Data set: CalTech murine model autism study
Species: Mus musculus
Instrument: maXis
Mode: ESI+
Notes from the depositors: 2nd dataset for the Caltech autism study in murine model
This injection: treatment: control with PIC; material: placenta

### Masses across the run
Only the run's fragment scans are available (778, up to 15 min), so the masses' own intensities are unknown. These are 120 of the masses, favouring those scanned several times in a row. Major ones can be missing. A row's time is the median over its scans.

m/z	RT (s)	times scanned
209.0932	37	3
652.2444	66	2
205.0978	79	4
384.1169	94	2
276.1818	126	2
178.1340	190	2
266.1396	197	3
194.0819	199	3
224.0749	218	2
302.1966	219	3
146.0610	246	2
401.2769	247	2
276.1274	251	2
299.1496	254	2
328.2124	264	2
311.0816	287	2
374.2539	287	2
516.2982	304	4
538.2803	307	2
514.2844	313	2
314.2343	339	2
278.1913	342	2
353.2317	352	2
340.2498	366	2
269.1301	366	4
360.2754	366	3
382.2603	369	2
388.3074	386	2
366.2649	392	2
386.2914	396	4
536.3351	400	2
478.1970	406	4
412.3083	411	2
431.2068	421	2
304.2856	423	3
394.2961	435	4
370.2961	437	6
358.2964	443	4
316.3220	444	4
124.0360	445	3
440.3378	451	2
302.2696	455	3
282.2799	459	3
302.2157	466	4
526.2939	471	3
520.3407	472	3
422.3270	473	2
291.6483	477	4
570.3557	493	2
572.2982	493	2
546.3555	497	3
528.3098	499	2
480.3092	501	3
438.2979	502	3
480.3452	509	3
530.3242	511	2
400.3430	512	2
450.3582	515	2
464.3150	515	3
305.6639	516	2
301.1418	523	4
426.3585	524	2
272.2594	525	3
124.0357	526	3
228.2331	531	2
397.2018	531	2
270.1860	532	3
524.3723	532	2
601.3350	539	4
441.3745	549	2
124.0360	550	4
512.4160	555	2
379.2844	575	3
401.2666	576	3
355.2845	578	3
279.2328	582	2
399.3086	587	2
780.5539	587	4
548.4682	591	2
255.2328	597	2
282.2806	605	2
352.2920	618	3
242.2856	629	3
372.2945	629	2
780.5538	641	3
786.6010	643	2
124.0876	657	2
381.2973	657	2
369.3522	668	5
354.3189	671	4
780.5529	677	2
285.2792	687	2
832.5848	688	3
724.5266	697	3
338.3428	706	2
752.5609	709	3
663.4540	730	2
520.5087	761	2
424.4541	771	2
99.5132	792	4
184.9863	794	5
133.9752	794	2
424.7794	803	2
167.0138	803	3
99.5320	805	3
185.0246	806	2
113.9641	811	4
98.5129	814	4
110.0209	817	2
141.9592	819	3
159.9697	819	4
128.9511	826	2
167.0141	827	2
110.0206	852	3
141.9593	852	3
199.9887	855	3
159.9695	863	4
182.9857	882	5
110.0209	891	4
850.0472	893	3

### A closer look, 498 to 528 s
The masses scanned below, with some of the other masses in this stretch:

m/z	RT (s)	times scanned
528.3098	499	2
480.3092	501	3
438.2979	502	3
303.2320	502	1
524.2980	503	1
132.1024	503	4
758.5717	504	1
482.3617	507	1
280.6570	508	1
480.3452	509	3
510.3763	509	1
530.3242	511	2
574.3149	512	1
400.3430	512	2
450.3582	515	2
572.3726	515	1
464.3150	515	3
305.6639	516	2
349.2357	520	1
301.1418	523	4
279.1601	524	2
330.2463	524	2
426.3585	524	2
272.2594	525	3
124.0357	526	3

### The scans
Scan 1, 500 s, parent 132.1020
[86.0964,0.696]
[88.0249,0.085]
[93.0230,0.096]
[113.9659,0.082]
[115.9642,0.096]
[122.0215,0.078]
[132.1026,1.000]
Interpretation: Ion C6H14NO2+, likely [M+H]+ of C6H13NO2; structure open. Likely class: Carboxylic acids and derivatives.
Peak assignments:
- 132.1026 = precursor
- 86.0964 = C5H12N+ loss of CH2O2
Chance of each structure for C6H13NO2 [M+H]+:
- Isoleucine, CCC(C)C(N)C(=O)O 0.15
- Leucine, CC(C)CC(N)C(=O)O 0.05
- not listed 0.80

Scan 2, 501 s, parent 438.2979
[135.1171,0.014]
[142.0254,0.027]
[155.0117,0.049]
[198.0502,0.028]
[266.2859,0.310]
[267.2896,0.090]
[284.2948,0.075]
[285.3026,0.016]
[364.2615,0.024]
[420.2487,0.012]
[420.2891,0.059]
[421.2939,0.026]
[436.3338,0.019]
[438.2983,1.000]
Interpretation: Tentative: LPE O-16:1 (C21H44NO6P, [M+H]+). The chain is known only by its carbons and double bonds.
Peak assignments:
- 438.2983 = precursor
- 420.2891 = C21H43NO5P+ loss of H2O
- 364.2615 = C18H39NO4P+ loss of C3H6O2
- 284.2948 = C18H38NO+
- 266.2859 = C18H36N+
- 155.0117 = C3H8O5P+

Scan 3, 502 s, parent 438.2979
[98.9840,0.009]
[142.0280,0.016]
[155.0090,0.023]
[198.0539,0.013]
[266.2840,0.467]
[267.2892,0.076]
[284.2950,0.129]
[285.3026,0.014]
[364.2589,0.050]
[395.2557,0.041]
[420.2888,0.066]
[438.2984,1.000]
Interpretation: Tentative: LPE O-16:1 (C21H44NO6P, [M+H]+).
Peak assignments:
- 438.2984 = precursor
- 420.2888 = C21H43NO5P+ loss of H2O
- 284.2950 = C18H38NO+
- 266.2840 = C18H36N+
- 198.0539 = C5H13NO5P+
- 142.0280 = C2H9NO4P+
- 98.9840 = H4O4P+

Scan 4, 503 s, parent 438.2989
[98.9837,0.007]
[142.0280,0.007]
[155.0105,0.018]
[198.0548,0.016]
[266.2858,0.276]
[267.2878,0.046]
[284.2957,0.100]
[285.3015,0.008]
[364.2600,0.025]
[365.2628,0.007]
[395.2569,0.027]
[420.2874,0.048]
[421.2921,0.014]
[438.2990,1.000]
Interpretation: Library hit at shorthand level: LPE O-16:1 | C21H44NO6P | [M+H]+.
Peak assignments:
- 438.2990 = precursor
- 420.2874 = C21H43NO5P+ loss of H2O
- 284.2957 = C18H38NO+
- 266.2858 = C18H36N+
- 155.0105 = C3H8O5P+
- 142.0280 = C2H9NO4P+
- 98.9837 = H4O4P+

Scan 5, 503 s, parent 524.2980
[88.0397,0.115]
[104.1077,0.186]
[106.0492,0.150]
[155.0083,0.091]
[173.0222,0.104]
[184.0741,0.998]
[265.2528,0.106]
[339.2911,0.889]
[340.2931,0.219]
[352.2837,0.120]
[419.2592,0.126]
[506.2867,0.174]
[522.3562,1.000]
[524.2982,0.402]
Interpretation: Ion formula C24H47NO9P+; adduct and structure open. Likely class: Glycerophospholipids.
Peak assignments:
- 524.2982 = precursor
- 506.2867 = C24H45NO8P+ loss of H2O
- 419.2592 = C21H40O6P+
- 339.2911 = C21H39O3+
- 265.2528 = C18H33O+
- 184.0741 = C5H15NO4P+
- 173.0222 = C3H10O6P+
- 104.1077 = C5H14NO+
- 88.0397 = C3H6NO2+

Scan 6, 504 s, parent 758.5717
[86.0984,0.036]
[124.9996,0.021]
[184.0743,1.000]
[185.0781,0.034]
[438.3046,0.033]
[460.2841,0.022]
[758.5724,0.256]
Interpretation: [M+H]+ of PC 34:2, C42H80NO8P (rule-based lipid annotation).
Peak assignments:
- 758.5724 = precursor
- 184.0743 = C5H15NO4P+

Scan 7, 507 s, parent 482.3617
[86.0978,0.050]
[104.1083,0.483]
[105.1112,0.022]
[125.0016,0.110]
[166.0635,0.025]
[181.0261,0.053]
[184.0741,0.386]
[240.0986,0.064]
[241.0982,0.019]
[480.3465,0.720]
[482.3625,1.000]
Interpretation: Ion formula C24H53NO6P+; adduct and structure open.
Peak assignments:
- 482.3625 = precursor
- 184.0741 = C5H15NO4P+
- 181.0261 = C5H10O5P+
- 104.1083 = C5H14NO+
- 86.0978 = C5H12N+

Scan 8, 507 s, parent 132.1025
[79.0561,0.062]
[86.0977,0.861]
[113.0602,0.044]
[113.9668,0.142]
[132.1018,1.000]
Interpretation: Ion C6H14NO2+, likely [M+H]+ of C6H13NO2; structure open. Likely class: Carboxylic acids and derivatives.
Peak assignments:
- 132.1018 = precursor
- 86.0977 = C5H12N+ loss of CH2O2
Chance of each structure for C6H13NO2 [M+H]+:
- Isoleucine, CCC(C)C(N)C(=O)O 0.27
- Leucine, CC(C)CC(N)C(=O)O 0.05
- not listed 0.68

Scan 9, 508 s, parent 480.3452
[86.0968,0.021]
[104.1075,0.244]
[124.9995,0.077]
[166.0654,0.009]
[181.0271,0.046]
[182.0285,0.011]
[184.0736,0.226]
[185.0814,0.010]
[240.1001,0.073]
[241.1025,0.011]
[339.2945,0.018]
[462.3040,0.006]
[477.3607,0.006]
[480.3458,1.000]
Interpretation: Ion C24H51NO6P+, likely [M+H]+ of C24H50NO6P; structure open. Likely class: Glycerophospholipids.
Peak assignments:
- 480.3458 = precursor
- 240.1001 = C8H19NO5P+
- 184.0736 = C5H15NO4P+
- 181.0271 = C5H10O5P+
- 124.9995 = C2H6O4P+
- 104.1075 = C5H14NO+
- 86.0968 = C5H12N+

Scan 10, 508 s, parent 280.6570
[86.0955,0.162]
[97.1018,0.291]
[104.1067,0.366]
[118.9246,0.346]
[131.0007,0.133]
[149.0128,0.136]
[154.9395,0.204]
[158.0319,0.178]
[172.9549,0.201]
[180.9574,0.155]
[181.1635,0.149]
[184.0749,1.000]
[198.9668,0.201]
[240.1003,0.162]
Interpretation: Formula: undetermined. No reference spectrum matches.

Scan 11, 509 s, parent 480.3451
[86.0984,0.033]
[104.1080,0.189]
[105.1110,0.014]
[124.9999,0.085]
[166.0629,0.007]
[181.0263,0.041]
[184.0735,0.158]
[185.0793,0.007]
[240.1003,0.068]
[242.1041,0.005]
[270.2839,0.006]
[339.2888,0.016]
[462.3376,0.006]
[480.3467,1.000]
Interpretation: Ion C24H51NO6P+, likely [M+H]+ of C24H50NO6P; structure open.
Peak assignments:
- 480.3467 = precursor
- 339.2888 = C21H39O3+
- 240.1003 = C8H19NO5P+
- 184.0735 = C5H15NO4P+
- 181.0263 = C5H10O5P+
- 124.9999 = C2H6O4P+
- 104.1080 = C5H14NO+

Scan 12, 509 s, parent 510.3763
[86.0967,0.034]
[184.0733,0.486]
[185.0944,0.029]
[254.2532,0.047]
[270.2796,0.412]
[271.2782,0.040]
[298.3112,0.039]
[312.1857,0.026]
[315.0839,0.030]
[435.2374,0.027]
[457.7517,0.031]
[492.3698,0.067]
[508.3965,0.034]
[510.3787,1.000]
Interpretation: Ion formula probably C26H57NO4PS+.
Peak assignments:
- 510.3787 = precursor
- 298.3112 = C19H40NO+
- 270.2796 = C17H36NO+
- 185.0944 = C6H18O4P+
- 184.0733 = C5H15NO4P+
- 86.0967 = C5H12N+

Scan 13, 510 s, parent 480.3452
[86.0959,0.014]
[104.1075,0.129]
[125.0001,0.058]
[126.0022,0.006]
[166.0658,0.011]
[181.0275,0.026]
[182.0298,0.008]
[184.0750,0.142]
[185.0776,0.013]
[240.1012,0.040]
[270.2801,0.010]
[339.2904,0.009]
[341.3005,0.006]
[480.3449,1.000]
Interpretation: Ion C24H51NO6P+, likely [M+H]+ of C24H50NO6P; structure open. Likely class: Glycerophospholipids.
Peak assignments:
- 339.2904 = C21H39O3+
- 270.2801 = C17H36NO+
- 240.1012 = C8H19NO5P+
- 184.0750 = C5H15NO4P+
- 181.0275 = C5H10O5P+
- 125.0001 = C2H6O4P+
- 104.1075 = C5H14NO+
- 86.0959 = C5H12N+

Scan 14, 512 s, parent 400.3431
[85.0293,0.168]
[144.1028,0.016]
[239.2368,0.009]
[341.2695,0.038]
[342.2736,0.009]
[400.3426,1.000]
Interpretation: Lipid: CAR 16:0 (C23H45NO4, [M+H]+).
Peak assignments:
- 400.3426 = precursor
- 341.2695 = C20H37O4+ loss of C3H9N
- 239.2368 = C16H31O+
- 144.1028 = C7H14NO2+
- 85.0293 = C4H5O2+

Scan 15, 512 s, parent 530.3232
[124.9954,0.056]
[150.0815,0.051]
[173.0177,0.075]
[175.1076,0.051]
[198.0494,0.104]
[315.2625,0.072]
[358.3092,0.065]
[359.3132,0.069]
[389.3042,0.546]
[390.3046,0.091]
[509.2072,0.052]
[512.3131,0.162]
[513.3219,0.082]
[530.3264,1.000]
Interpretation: Level 3: LPE 22:4 | C27H48NO7P | [M+H]+.
Peak assignments:
- 530.3264 = precursor
- 513.3219 = C27H48NO6P+•
- 512.3131 = C27H47NO6P+ loss of H2O
- 389.3042 = C25H41O3+

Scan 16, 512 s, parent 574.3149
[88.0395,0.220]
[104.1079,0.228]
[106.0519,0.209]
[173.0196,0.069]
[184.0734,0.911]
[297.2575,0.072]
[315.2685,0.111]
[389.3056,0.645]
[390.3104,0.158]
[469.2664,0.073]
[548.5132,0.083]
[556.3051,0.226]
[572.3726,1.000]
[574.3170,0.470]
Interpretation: Ion formula C28H49NO9P+; adduct and structure open.
Peak assignments:
- 574.3170 = precursor
- 556.3051 = C28H47NO8P+ loss of H2O
- 389.3056 = C25H41O3+
- 315.2685 = C22H35O+
- 297.2575 = C22H33+
- 184.0734 = C5H15NO4P+
- 104.1079 = C5H14NO+
- 88.0395 = C3H6NO2+

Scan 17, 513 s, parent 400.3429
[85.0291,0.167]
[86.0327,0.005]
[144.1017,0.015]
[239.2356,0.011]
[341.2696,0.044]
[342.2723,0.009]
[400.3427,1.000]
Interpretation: [M+H]+ of CAR 16:0, C23H45NO4 (rule-based lipid annotation).
Peak assignments:
- 400.3427 = precursor
- 341.2696 = C20H37O4+ loss of C3H9N
- 144.1017 = C7H14NO2+
- 85.0291 = C4H5O2+

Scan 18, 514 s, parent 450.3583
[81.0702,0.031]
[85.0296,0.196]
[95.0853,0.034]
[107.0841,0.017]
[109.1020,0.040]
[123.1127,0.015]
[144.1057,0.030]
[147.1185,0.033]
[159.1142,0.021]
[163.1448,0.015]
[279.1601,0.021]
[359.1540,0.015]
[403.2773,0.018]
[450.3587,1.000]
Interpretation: Ion formula C27H48NO4+; adduct and structure open.
Peak assignments:
- 450.3587 = precursor
- 279.1601 = C16H23O4+
- 147.1185 = C11H15+
- 109.1020 = C8H13+
- 95.0853 = C7H11+
- 85.0296 = C4H5O2+
- 81.0702 = C6H9+

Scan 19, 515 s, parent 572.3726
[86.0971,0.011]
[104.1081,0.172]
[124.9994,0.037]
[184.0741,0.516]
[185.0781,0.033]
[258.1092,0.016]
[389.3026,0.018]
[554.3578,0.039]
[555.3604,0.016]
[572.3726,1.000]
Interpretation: Level 3: LPC 22:4 | C30H54NO7P | [M+H]+.
Peak assignments:
- 572.3726 = precursor
- 184.0741 = C5H15NO4P+
- 124.9994 = C2H6O4P+
- 104.1081 = C5H14NO+

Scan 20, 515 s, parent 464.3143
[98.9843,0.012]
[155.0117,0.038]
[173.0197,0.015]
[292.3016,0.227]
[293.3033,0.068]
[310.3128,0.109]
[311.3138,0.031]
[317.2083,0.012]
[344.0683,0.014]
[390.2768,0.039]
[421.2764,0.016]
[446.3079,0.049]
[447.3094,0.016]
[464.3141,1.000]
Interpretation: Ion C23H47NO6P+, likely [M+H]+ of C23H46NO6P; structure open.
Peak assignments:
- 464.3141 = precursor
- 390.2768 = C20H41NO4P+ loss of C3H6O2
- 310.3128 = C20H40NO+
- 292.3016 = C20H38N+
- 155.0117 = C3H8O5P+
- 98.9843 = H4O4P+
Chance of each structure for C23H46NO6P [M+H]+:
- CCCCCC=CCC=CCCCCCCCCNCCOP(=O)(O)OCC(O)CO (in silico) 0.14
- not listed 0.86

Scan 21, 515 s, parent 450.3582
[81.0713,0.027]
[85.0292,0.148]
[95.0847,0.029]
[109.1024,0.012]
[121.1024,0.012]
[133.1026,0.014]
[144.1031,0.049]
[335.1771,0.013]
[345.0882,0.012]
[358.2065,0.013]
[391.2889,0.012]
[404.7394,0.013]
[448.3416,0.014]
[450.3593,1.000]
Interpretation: acylcarnitine; CAR 20:3; C27H47NO4; [M+H]+.
Peak assignments:
- 450.3593 = precursor
- 144.1031 = C7H14NO2+
- 133.1026 = C10H13+
- 121.1024 = C9H13+
- 109.1024 = C8H13+
- 85.0292 = C4H5O2+

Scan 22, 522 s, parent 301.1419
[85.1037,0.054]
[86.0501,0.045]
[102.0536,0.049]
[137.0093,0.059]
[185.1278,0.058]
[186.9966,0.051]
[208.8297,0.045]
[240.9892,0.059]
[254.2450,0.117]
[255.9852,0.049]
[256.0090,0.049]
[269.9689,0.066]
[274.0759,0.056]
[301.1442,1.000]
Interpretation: Ion formula C16H22NaO4+; adduct and structure open. Another ion of the same compound would help confirm this.

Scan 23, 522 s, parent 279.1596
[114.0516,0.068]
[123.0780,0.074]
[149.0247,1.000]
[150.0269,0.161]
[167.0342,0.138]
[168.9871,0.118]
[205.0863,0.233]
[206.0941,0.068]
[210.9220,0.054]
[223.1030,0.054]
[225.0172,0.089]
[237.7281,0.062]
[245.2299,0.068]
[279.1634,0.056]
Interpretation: Ion C16H23O4+, likely [M+H]+ of C16H22O4; structure open. Likely class: Benzene and substituted derivatives. A better scan would help confirm this.
Peak assignments:
- 279.1634 = precursor
- 205.0863 = C12H13O3+ loss of C4H10O
- 167.0342 = C8H7O4+
- 149.0247 = C8H5O3+
Chance of each structure for C16H22O4 [M+H]+:
- Dibutyl phthalate, CCCCOC(=O)c1ccccc1C(=O)OCCCC 0.20
- Diisobutyl phthalate, CC(C)COC(=O)c1ccccc1C(=O)OCC(C)C 0.04
- not listed 0.76

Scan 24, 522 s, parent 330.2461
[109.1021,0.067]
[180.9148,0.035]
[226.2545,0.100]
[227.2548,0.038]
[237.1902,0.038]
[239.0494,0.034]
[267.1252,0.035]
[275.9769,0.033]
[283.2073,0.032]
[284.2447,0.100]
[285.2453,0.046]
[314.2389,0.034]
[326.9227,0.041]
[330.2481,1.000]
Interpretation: Ion formula probably C18H36NO2S+. A better scan would help confirm this.

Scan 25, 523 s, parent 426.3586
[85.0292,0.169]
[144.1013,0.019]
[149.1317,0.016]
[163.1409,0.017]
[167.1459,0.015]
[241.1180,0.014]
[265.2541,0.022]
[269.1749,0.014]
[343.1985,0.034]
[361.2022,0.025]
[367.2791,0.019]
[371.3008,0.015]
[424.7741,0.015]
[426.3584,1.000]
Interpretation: Ion formula C25H48NO4+; adduct and structure open.
Peak assignments:
- 426.3584 = precursor
- 269.1749 = C15H25O4+
- 265.2541 = C18H33O+
- 85.0292 = C4H5O2+

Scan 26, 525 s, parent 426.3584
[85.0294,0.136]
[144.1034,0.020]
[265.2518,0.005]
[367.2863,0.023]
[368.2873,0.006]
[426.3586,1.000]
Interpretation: Lipid: CAR 18:1 (C25H47NO4, [M+H]+). Double-bond position and branching are not determined.
Peak assignments:
- 426.3586 = precursor
- 367.2863 = C22H39O4+ loss of C3H9N
- 144.1034 = C7H14NO2+
- 85.0294 = C4H5O2+

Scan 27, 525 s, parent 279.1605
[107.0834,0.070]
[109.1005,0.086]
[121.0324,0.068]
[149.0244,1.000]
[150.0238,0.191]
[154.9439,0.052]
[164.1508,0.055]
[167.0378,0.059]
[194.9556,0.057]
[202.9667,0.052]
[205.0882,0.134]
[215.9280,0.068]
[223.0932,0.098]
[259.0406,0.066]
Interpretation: Ion C16H23O4+, likely [M+H]+ of C16H22O4; structure open. Likely class: Benzene and substituted derivatives.
Peak assignments:
- 149.0244 = C8H5O3+
Chance of each structure for C16H22O4 [M+H]+:
- Dibutyl phthalate, CCCCOC(=O)c1ccccc1C(=O)OCCCC 0.07
- Diisobutyl phthalate, CC(C)COC(=O)c1ccccc1C(=O)OCC(C)C 0.06
- not listed 0.87

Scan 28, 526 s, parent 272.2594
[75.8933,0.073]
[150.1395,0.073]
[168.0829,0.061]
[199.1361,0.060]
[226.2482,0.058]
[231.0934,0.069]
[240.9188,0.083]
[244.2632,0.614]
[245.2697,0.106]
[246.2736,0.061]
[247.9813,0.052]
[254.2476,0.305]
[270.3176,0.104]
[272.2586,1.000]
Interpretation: Ion formula C16H34NO2+; adduct and structure open.
Peak assignments:
- 272.2586 = precursor
- 254.2476 = C16H32NO+ loss of H2O
- 244.2632 = C15H34NO+ loss of CO

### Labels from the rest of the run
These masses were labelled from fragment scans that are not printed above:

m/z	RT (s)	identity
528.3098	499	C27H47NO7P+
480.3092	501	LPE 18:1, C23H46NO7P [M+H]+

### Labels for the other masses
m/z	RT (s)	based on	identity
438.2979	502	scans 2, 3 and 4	putatively LPE O-16:1, C21H44NO6P [M+H]+
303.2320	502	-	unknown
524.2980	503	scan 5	C24H47NO9P+
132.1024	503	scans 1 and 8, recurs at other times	probably C6H13NO2 [M+H]+ (perhaps background, or a peak's tail)
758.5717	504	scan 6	PC 34:2, C42H80NO8P [M+H]+
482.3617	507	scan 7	C24H53NO6P+
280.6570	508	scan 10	unknown
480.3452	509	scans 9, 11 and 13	probably C24H50NO6P [M+H]+
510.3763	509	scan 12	tentatively C26H57NO4PS+
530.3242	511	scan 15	LPE 22:4, C27H48NO7P [M+H]+
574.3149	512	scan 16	C28H49NO9P+
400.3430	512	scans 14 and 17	CAR 16:0, C23H45NO4 [M+H]+
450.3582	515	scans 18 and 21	CAR 20:3, C27H47NO4 [M+H]+
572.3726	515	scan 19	LPC 22:4, C30H54NO7P [M+H]+
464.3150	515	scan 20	probably C23H46NO6P [M+H]+
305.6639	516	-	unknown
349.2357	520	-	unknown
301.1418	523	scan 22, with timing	probably [M+Na]+ of the molecule that gives 279.1601 (C16H22O4)
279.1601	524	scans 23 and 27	probably C16H22O4 [M+H]+
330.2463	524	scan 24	tentatively C18H36NO2S+
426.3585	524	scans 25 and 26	CAR 18:1, C25H47NO4 [M+H]+
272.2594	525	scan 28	C16H34NO2+
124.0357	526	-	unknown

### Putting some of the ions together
- At 524 s, 2 masses probably come from one molecule, C16H22O4: 279.1601 [M+H]+ and 301.1418 [M+Na]+.